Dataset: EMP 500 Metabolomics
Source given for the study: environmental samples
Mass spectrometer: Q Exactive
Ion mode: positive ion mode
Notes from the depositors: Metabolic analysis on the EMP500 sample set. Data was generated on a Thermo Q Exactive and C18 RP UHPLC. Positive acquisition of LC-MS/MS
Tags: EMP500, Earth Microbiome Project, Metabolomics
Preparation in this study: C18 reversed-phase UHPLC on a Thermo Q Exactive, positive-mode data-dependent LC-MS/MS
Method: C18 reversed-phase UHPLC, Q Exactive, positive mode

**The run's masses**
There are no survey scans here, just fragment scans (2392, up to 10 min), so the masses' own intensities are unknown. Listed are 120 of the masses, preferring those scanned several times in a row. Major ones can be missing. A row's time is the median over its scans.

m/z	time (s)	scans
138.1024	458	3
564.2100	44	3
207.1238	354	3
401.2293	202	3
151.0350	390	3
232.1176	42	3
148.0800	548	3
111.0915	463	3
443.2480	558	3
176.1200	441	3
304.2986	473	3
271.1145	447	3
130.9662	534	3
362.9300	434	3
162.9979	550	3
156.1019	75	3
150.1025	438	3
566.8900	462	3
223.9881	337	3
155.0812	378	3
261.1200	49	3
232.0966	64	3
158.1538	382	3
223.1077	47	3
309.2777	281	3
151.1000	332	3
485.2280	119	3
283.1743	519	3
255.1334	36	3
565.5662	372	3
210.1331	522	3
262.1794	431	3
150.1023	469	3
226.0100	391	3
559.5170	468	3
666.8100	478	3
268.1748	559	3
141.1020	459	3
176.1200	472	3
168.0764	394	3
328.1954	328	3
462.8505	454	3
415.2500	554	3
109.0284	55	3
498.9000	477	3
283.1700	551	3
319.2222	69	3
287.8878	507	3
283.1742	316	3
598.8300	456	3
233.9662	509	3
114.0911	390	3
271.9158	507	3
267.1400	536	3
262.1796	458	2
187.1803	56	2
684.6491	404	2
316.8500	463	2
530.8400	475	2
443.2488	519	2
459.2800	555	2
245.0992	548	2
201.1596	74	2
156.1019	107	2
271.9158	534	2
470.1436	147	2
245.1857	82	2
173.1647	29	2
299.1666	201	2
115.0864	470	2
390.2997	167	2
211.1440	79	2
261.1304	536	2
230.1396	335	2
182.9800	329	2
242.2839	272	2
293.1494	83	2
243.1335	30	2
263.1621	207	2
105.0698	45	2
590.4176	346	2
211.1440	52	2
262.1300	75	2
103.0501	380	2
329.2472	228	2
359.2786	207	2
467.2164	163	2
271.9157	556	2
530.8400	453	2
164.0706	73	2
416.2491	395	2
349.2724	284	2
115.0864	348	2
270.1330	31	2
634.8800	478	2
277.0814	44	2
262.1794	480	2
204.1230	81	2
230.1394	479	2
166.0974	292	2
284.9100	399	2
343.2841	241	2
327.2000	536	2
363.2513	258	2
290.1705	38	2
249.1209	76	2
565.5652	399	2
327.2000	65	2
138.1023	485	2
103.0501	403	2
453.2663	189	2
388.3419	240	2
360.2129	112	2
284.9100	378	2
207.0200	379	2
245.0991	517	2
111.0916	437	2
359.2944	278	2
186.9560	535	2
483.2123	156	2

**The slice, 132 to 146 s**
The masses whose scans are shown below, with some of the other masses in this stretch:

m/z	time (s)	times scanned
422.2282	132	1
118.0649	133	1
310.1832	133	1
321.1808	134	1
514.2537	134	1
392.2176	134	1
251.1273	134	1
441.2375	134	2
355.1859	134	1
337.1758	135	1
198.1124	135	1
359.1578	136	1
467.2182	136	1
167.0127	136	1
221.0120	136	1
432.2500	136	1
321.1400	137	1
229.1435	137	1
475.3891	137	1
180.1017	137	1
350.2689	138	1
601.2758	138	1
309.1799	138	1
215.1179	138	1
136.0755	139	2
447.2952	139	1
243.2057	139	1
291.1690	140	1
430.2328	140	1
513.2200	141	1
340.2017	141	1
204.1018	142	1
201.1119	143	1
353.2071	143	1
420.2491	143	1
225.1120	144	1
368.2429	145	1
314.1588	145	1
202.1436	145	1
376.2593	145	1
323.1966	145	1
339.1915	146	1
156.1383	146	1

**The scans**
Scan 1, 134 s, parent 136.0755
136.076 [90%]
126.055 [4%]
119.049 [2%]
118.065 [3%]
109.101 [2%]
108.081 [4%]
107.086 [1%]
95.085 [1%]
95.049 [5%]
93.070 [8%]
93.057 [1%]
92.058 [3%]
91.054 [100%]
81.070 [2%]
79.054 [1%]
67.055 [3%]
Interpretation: The ion is C8H10NO+. Confidence 1.00.
Annotated peaks: 91.054 = C7H7+ (CH3NO lost); 93.070 = C7H9+ (HNCO lost); 95.049 = C6H7O+ (C2H3N lost); 136.076 = C8H10NO+ (precursor)

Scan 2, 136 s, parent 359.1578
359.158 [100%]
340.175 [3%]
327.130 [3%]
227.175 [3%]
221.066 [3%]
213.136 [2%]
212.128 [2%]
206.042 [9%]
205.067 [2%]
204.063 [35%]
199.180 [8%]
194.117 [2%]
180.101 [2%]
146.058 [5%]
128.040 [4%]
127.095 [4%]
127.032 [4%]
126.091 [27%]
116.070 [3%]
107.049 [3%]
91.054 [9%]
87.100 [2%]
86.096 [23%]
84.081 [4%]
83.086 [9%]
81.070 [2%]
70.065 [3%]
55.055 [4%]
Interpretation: Ion formula probably C17H24N2NaO5+. Confidence 0.59.
Annotated peaks: 55.055 = C4H7+; 70.065 = C4H8N+; 81.070 = C6H9+; 83.086 = C6H11+; 84.081 = C5H10N+; 86.096 = C5H12N+; 91.054 = C7H7+; 107.049 = C7H7O+; 116.070 = C5H10NO2+; 126.091 = C7H12NO+; 146.058 = C7H9NNaO+; 180.101 = C10H14NO2+; 194.117 = C11H16NO2+; 204.063 = C9H11NNaO3+; 206.042 = C8H9NNaO4+; 212.128 = C11H18NO3+; 213.136 = C12H18N2Na+; 327.130 = C16H20N2NaO4+ (CH4O lost); 359.158 = C17H24N2NaO5+ (precursor)

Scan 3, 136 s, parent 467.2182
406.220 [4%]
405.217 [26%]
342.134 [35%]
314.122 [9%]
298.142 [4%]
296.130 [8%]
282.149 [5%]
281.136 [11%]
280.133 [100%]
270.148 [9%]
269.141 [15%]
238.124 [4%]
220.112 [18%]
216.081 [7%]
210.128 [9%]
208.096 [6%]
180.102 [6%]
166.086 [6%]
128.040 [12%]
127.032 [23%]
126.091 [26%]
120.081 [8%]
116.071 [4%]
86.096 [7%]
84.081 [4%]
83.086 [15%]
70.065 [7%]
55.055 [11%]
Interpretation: Ion formula probably C26H31N2O6+. Confidence 0.53.
Annotated peaks: 55.055 = C4H7+; 70.065 = C4H8N+; 83.086 = C6H11+; 84.081 = C5H10N+; 86.096 = C5H12N+; 120.081 = C8H10N+; 126.091 = C7H12NO+; 166.086 = C9H12NO2+; 180.102 = C10H14NO2+; 210.128 = C15H16N+; 216.081 = C16H10N+; 220.112 = C16H14N+; 269.141 = C17H19NO2+•; 270.148 = C17H20NO2+; 280.133 = C18H18NO2+; 282.149 = C18H20NO2+; 342.134 = C19H20NO5+; 405.217 = C25H29N2O3+ (CH2O3 lost)

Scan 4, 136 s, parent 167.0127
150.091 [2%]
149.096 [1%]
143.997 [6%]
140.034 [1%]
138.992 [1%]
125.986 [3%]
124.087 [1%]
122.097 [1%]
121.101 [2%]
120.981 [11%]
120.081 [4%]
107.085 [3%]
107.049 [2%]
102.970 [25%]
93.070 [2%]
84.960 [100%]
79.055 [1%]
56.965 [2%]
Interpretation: Likely inorganic or metal-containing ion. Confidence 0.80.

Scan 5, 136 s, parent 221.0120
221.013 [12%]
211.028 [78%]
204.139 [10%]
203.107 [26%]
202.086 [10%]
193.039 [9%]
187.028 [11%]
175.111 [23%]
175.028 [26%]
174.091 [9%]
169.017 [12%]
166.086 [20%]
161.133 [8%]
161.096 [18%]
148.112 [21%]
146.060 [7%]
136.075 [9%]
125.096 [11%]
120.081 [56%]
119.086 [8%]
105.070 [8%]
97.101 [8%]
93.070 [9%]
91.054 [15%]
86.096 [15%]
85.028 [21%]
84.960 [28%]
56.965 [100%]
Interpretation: Reads as calcium adduct ion (CaC9H9O4+). This scan alone may not settle the call. Confidence 0.69.

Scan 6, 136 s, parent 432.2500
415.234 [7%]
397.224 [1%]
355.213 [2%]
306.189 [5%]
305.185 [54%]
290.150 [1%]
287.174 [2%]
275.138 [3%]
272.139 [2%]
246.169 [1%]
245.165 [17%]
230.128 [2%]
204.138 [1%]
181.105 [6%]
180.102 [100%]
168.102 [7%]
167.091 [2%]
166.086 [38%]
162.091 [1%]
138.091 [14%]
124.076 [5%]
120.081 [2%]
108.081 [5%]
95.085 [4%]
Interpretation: By mass alone: 138.091 C8H12NO+, 124.076 C7H10NO+.

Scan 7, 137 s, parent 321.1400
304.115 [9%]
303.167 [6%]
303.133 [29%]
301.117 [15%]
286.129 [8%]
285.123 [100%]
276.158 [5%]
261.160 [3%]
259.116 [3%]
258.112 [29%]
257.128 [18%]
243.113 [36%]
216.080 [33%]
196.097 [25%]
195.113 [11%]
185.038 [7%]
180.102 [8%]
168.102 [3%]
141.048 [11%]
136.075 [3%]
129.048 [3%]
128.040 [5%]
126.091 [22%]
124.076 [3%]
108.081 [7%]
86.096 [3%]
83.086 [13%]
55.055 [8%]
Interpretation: By mass alone: 108.081 C7H10N+, 83.086 C6H11+, 55.055 C4H7+.

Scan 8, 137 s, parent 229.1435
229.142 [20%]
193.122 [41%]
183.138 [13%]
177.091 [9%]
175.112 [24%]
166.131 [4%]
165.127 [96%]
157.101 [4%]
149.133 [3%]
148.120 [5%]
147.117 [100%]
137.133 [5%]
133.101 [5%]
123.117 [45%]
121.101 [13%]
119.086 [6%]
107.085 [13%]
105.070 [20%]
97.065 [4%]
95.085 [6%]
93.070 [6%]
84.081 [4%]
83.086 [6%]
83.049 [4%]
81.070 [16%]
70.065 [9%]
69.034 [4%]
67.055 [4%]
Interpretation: Tentative: FA 12:2;O2 (C12H20O4, [M+H]+). The places of the oxygens and of any double bond are not determined. Compound class: fatty acid.
Annotated peaks: 67.055 = C5H7+; 81.070 = C6H9+; 83.049 = C5H7O+; 83.086 = C6H11+; 93.070 = C7H9+; 95.085 = C7H11+; 97.065 = C6H9O+; 105.070 = C8H9+; 107.085 = C8H11+; 119.086 = C9H11+; 121.101 = C9H13+; 123.117 = C9H15+; 133.101 = C10H13+; 137.133 = C10H17+ (C2H4O4 lost); 147.117 = C11H15+; 157.101 = C12H13+; 165.127 = C11H17O+ (CH2O2 + H2O lost); 175.112 = C12H15O+ (3 H2O lost); 183.138 = C11H19O2+ (CH2O2 lost); 193.122 = C12H17O2+ (2 H2O lost); 229.142 = C12H21O4+ (precursor)

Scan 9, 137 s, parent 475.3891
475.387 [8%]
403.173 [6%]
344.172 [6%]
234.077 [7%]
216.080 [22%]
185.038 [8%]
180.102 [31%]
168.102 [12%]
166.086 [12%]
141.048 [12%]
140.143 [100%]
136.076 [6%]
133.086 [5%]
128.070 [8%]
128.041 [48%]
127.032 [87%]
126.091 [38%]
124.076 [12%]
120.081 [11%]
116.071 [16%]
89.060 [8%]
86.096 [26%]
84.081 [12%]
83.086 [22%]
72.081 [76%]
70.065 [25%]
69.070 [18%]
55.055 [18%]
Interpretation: Ion formula probably C29H51N2O3+. Confidence 0.59.
Annotated peaks: 55.055 = C4H7+; 69.070 = C5H9+; 70.065 = C4H8N+; 72.081 = C4H10N+; 83.086 = C6H11+; 84.081 = C5H10N+; 86.096 = C5H12N+; 116.071 = C5H10NO2+; 120.081 = C8H10N+; 124.076 = C7H10NO+; 126.091 = C7H12NO+; 128.070 = C6H10NO2+; 136.076 = C8H10NO+; 140.143 = C9H18N+; 166.086 = C9H12NO2+; 168.102 = C9H14NO2+; 180.102 = C10H14NO2+; 475.387 = C29H51N2O3+ (precursor)

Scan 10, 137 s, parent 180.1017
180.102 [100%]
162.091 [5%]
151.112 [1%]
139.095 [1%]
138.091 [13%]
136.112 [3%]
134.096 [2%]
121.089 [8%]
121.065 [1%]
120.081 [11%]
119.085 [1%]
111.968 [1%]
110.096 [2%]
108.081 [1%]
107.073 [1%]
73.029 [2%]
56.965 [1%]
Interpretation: The ion is C10H14NO2+. Confidence 0.99.
Annotated peaks: 73.029 = C3H5O2+; 108.081 = C7H10N+ (C3H4O2 lost); 110.096 = C7H12N+ (C3H2O2 lost); 120.081 = C8H10N+ (C2H4O2 lost); 121.065 = C8H9O+ (C2H5NO lost); 121.089 = C8H11N+•; 134.096 = C9H12N+ (CH2O2 lost); 136.112 = C9H14N+ (CO2 lost); 138.091 = C8H12NO+ (C2H2O lost); 162.091 = C10H12NO+ (H2O lost); 180.102 = C10H14NO2+ (precursor)

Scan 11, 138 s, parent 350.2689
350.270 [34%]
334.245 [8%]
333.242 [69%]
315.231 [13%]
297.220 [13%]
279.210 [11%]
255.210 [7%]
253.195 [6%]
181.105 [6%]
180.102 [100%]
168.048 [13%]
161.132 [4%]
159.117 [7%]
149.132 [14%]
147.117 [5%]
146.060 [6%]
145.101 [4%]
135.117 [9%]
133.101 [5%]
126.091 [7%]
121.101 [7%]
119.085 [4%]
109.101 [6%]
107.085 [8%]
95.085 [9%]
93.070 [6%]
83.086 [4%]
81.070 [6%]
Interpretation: The ion is C21H36NO3+. Confidence 1.00.
Annotated peaks: 81.070 = C6H9+; 83.086 = C6H11+; 93.070 = C7H9+; 95.085 = C7H11+; 107.085 = C8H11+; 109.101 = C8H13+; 119.085 = C9H11+; 121.101 = C9H13+; 133.101 = C10H13+; 135.117 = C10H15+; 145.101 = C11H13+; 147.117 = C11H15+; 149.132 = C11H17+; 159.117 = C12H15+; 161.132 = C12H17+; 180.102 = C10H14NO2+; 253.195 = C19H25+; 255.210 = C19H27+; 279.210 = C21H27+; 297.220 = C21H29O+ (2 H2O + NH3 lost); 315.231 = C21H31O2+ (H2O + NH3 lost); 333.242 = C21H33O3+ (NH3 lost); 350.270 = C21H36NO3+ (precursor)

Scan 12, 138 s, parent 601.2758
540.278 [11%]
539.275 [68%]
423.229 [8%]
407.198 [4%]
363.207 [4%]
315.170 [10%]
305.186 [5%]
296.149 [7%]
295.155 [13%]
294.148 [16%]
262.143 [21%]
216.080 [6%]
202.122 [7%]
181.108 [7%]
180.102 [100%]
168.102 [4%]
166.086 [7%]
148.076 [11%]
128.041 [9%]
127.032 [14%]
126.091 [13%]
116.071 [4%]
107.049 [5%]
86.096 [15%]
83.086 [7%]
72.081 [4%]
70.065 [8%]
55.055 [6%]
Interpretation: By mass alone: 126.091 C7H12NO+, 86.096 C5H12N+, 83.086 C6H11+, 70.065 C4H8N+, 55.055 C4H7+.

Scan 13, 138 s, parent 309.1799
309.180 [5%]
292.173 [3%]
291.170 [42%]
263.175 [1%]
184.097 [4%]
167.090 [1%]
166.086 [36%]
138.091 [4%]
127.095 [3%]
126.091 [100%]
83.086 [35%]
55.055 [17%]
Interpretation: Ion formula probably C16H25N2O4+. This scan alone may not settle the call. Confidence 0.86.
Annotated peaks: 55.055 = C4H7+; 83.086 = C6H11+; 126.091 = C7H12NO+; 138.091 = C8H12NO+; 166.086 = C9H12NO2+; 184.097 = C9H14NO3+; 291.170 = C16H23N2O3+ (H2O lost); 309.180 = C16H25N2O4+ (precursor)

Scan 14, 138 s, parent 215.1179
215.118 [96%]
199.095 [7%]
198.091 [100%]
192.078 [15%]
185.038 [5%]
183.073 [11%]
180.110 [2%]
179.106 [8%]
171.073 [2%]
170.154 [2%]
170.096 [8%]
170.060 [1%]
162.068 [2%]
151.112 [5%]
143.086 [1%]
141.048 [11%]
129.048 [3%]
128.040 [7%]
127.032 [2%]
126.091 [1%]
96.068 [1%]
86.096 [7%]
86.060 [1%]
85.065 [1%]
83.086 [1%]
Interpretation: C13H15N2O+; most likely C13H14N2O as [M+H]+. No structure assigned. Confidence 0.93.
Annotated peaks: 170.096 = C12H12N+ (CH3NO lost); 198.091 = C13H12NO+ (NH3 lost); 215.118 = C13H15N2O+ (precursor)

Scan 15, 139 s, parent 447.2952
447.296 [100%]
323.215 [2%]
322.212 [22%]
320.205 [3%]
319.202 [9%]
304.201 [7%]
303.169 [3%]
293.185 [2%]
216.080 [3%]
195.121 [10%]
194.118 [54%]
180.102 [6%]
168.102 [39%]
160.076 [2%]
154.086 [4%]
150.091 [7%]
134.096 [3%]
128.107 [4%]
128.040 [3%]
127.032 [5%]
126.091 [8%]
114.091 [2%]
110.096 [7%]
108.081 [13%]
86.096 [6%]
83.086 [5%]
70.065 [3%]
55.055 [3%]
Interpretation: By mass alone: 154.086 C8H12NO2+, 150.091 C9H12NO+, 134.096 C9H12N+, 128.107 C7H14NO+, 126.091 C7H12NO+, 110.096 C7H12N+, 108.081 C7H10N+, 86.096 C5H12N+, 83.086 C6H11+, 70.065 C4H8N+, 55.055 C4H7+.

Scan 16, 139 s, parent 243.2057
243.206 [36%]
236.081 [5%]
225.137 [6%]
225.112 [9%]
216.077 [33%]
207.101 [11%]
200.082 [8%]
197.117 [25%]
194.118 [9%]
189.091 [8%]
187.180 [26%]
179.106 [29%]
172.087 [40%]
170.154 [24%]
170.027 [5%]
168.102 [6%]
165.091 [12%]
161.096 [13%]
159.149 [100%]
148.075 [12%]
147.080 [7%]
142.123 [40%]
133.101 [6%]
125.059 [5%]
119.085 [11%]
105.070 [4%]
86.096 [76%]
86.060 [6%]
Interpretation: Ion formula probably C13H27N2O2+. Confidence 0.80.
Annotated peaks: 86.060 = C4H8NO+; 86.096 = C5H12N+; 105.070 = C8H9+; 119.085 = C9H11+; 125.059 = C7H9O2+; 133.101 = C10H13+; 142.123 = C8H16NO+; 159.149 = C8H19N2O+ (C5H8O lost); 170.154 = C10H20NO+ (C3H7NO lost); 187.180 = C10H23N2O+ (C3H4O lost); 243.206 = C13H27N2O2+ (precursor)

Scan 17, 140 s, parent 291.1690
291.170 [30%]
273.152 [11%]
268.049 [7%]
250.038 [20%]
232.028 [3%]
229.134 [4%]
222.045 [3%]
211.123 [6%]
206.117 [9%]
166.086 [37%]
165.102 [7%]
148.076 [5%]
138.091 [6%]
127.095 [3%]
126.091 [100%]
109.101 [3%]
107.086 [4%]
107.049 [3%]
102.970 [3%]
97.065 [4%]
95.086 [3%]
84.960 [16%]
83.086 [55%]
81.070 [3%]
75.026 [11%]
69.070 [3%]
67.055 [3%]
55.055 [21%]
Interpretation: Ion formula probably C16H23N2O3+. Confidence 0.68.
Annotated peaks: 55.055 = C4H7+; 83.086 = C6H11+; 126.091 = C7H12NO+; 138.091 = C8H12NO+; 148.076 = C9H10NO+; 165.102 = C9H13N2O+; 166.086 = C9H12NO2+; 206.117 = C12H16NO2+ (C4H7NO lost); 211.123 = C14H15N2+; 229.134 = C14H17N2O+ (C2H6O2 lost); 291.170 = C16H23N2O3+ (precursor)

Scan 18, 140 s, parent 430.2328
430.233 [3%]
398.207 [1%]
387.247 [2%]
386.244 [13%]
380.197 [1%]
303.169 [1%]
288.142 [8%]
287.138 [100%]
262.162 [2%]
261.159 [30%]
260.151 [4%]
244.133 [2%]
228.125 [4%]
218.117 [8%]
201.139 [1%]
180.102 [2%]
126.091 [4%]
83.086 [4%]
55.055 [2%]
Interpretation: Ion formula probably C23H32N3O5+. Confidence 0.62.
Annotated peaks: 83.086 = C6H11+; 218.117 = C13H16NO2+; 261.159 = C15H21N2O2+; 287.138 = C16H19N2O3+; 386.244 = C22H32N3O3+ (CO2 lost); 430.233 = C23H32N3O5+ (precursor)

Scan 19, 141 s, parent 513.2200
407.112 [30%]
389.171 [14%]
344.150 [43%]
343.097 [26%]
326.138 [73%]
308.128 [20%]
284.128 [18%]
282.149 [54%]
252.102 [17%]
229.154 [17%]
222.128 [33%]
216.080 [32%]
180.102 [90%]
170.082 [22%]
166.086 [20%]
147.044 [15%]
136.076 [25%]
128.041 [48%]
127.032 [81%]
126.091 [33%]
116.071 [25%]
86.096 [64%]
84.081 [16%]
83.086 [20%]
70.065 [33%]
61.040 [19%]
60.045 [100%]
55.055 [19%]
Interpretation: By mass alone: 136.076 C8H10NO+, 126.091 C7H12NO+, 116.071 C5H10NO2+, 86.096 C5H12N+, 84.081 C5H10N+, 83.086 C6H11+, 70.065 C4H8N+, 60.045 C2H6NO+, 55.055 C4H7+.

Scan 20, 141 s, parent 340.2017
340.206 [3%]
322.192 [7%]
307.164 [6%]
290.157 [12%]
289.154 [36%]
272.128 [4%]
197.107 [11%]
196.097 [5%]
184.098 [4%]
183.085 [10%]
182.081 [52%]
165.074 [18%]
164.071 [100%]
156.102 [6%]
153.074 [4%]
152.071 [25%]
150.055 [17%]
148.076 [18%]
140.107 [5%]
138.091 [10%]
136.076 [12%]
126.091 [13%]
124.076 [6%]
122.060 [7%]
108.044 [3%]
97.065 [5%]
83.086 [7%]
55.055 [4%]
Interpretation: Ion formula probably C20H26N3O2+. Confidence 0.70.
Annotated peaks: 83.086 = C6H11+; 97.065 = C6H9O+; 122.060 = C7H8NO+; 124.076 = C7H10NO+; 126.091 = C7H12NO+; 136.076 = C8H10NO+; 138.091 = C8H12NO+; 140.107 = C8H14NO+; 148.076 = C9H10NO+; 150.055 = C8H8NO2+; 152.071 = C8H10NO2+; 156.102 = C8H14NO2+; 164.071 = C9H10NO2+; 197.107 = C13H13N2+; 322.192 = C20H24N3O+ (H2O lost)

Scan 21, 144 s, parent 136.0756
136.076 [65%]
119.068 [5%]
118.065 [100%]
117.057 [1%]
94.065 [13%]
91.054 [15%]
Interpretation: The ion is C8H10NO+. Confidence 1.00.
Annotated peaks: 91.054 = C7H7+ (CH3NO lost); 94.065 = C6H8N+ (C2H2O lost); 118.065 = C8H8N+ (H2O lost); 136.076 = C8H10NO+ (precursor)

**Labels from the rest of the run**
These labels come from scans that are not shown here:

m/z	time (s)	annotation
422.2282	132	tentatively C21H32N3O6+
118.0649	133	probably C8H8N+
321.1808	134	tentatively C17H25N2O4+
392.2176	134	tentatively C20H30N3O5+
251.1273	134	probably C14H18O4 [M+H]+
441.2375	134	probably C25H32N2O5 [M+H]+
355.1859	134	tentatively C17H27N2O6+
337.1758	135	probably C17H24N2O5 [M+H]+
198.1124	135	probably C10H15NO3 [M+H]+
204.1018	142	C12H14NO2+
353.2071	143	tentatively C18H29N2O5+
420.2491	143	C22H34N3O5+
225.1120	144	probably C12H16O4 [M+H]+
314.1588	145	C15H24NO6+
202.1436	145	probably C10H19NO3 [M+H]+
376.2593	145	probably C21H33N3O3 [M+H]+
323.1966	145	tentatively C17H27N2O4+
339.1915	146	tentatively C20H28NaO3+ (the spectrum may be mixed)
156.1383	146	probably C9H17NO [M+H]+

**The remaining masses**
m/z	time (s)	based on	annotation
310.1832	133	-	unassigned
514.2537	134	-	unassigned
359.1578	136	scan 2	tentatively C17H24N2NaO5+
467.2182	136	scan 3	tentatively C26H31N2O6+
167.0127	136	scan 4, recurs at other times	probably an inorganic or metal-containing ion (perhaps background, or a peak's tail)
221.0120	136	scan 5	probably a calcium adduct ion
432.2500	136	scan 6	unassigned
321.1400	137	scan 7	unassigned
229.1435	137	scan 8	tentatively FA 12:2;O2 or an isomer, C12H20O4 [M+H]+
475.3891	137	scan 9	tentatively C29H51N2O3+
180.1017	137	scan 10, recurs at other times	C10H14NO2+ (perhaps background, or a peak's tail)
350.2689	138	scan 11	C21H36NO3+
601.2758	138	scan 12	unassigned
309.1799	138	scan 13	tentatively C16H25N2O4+
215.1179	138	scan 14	probably C13H14N2O [M+H]+
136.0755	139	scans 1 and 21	C8H10NO+
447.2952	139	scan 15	unassigned
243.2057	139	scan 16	tentatively C13H27N2O2+
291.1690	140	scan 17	tentatively C16H23N2O3+
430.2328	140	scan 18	tentatively C23H32N3O5+
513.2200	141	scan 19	unassigned
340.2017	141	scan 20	tentatively C20H26N3O2+
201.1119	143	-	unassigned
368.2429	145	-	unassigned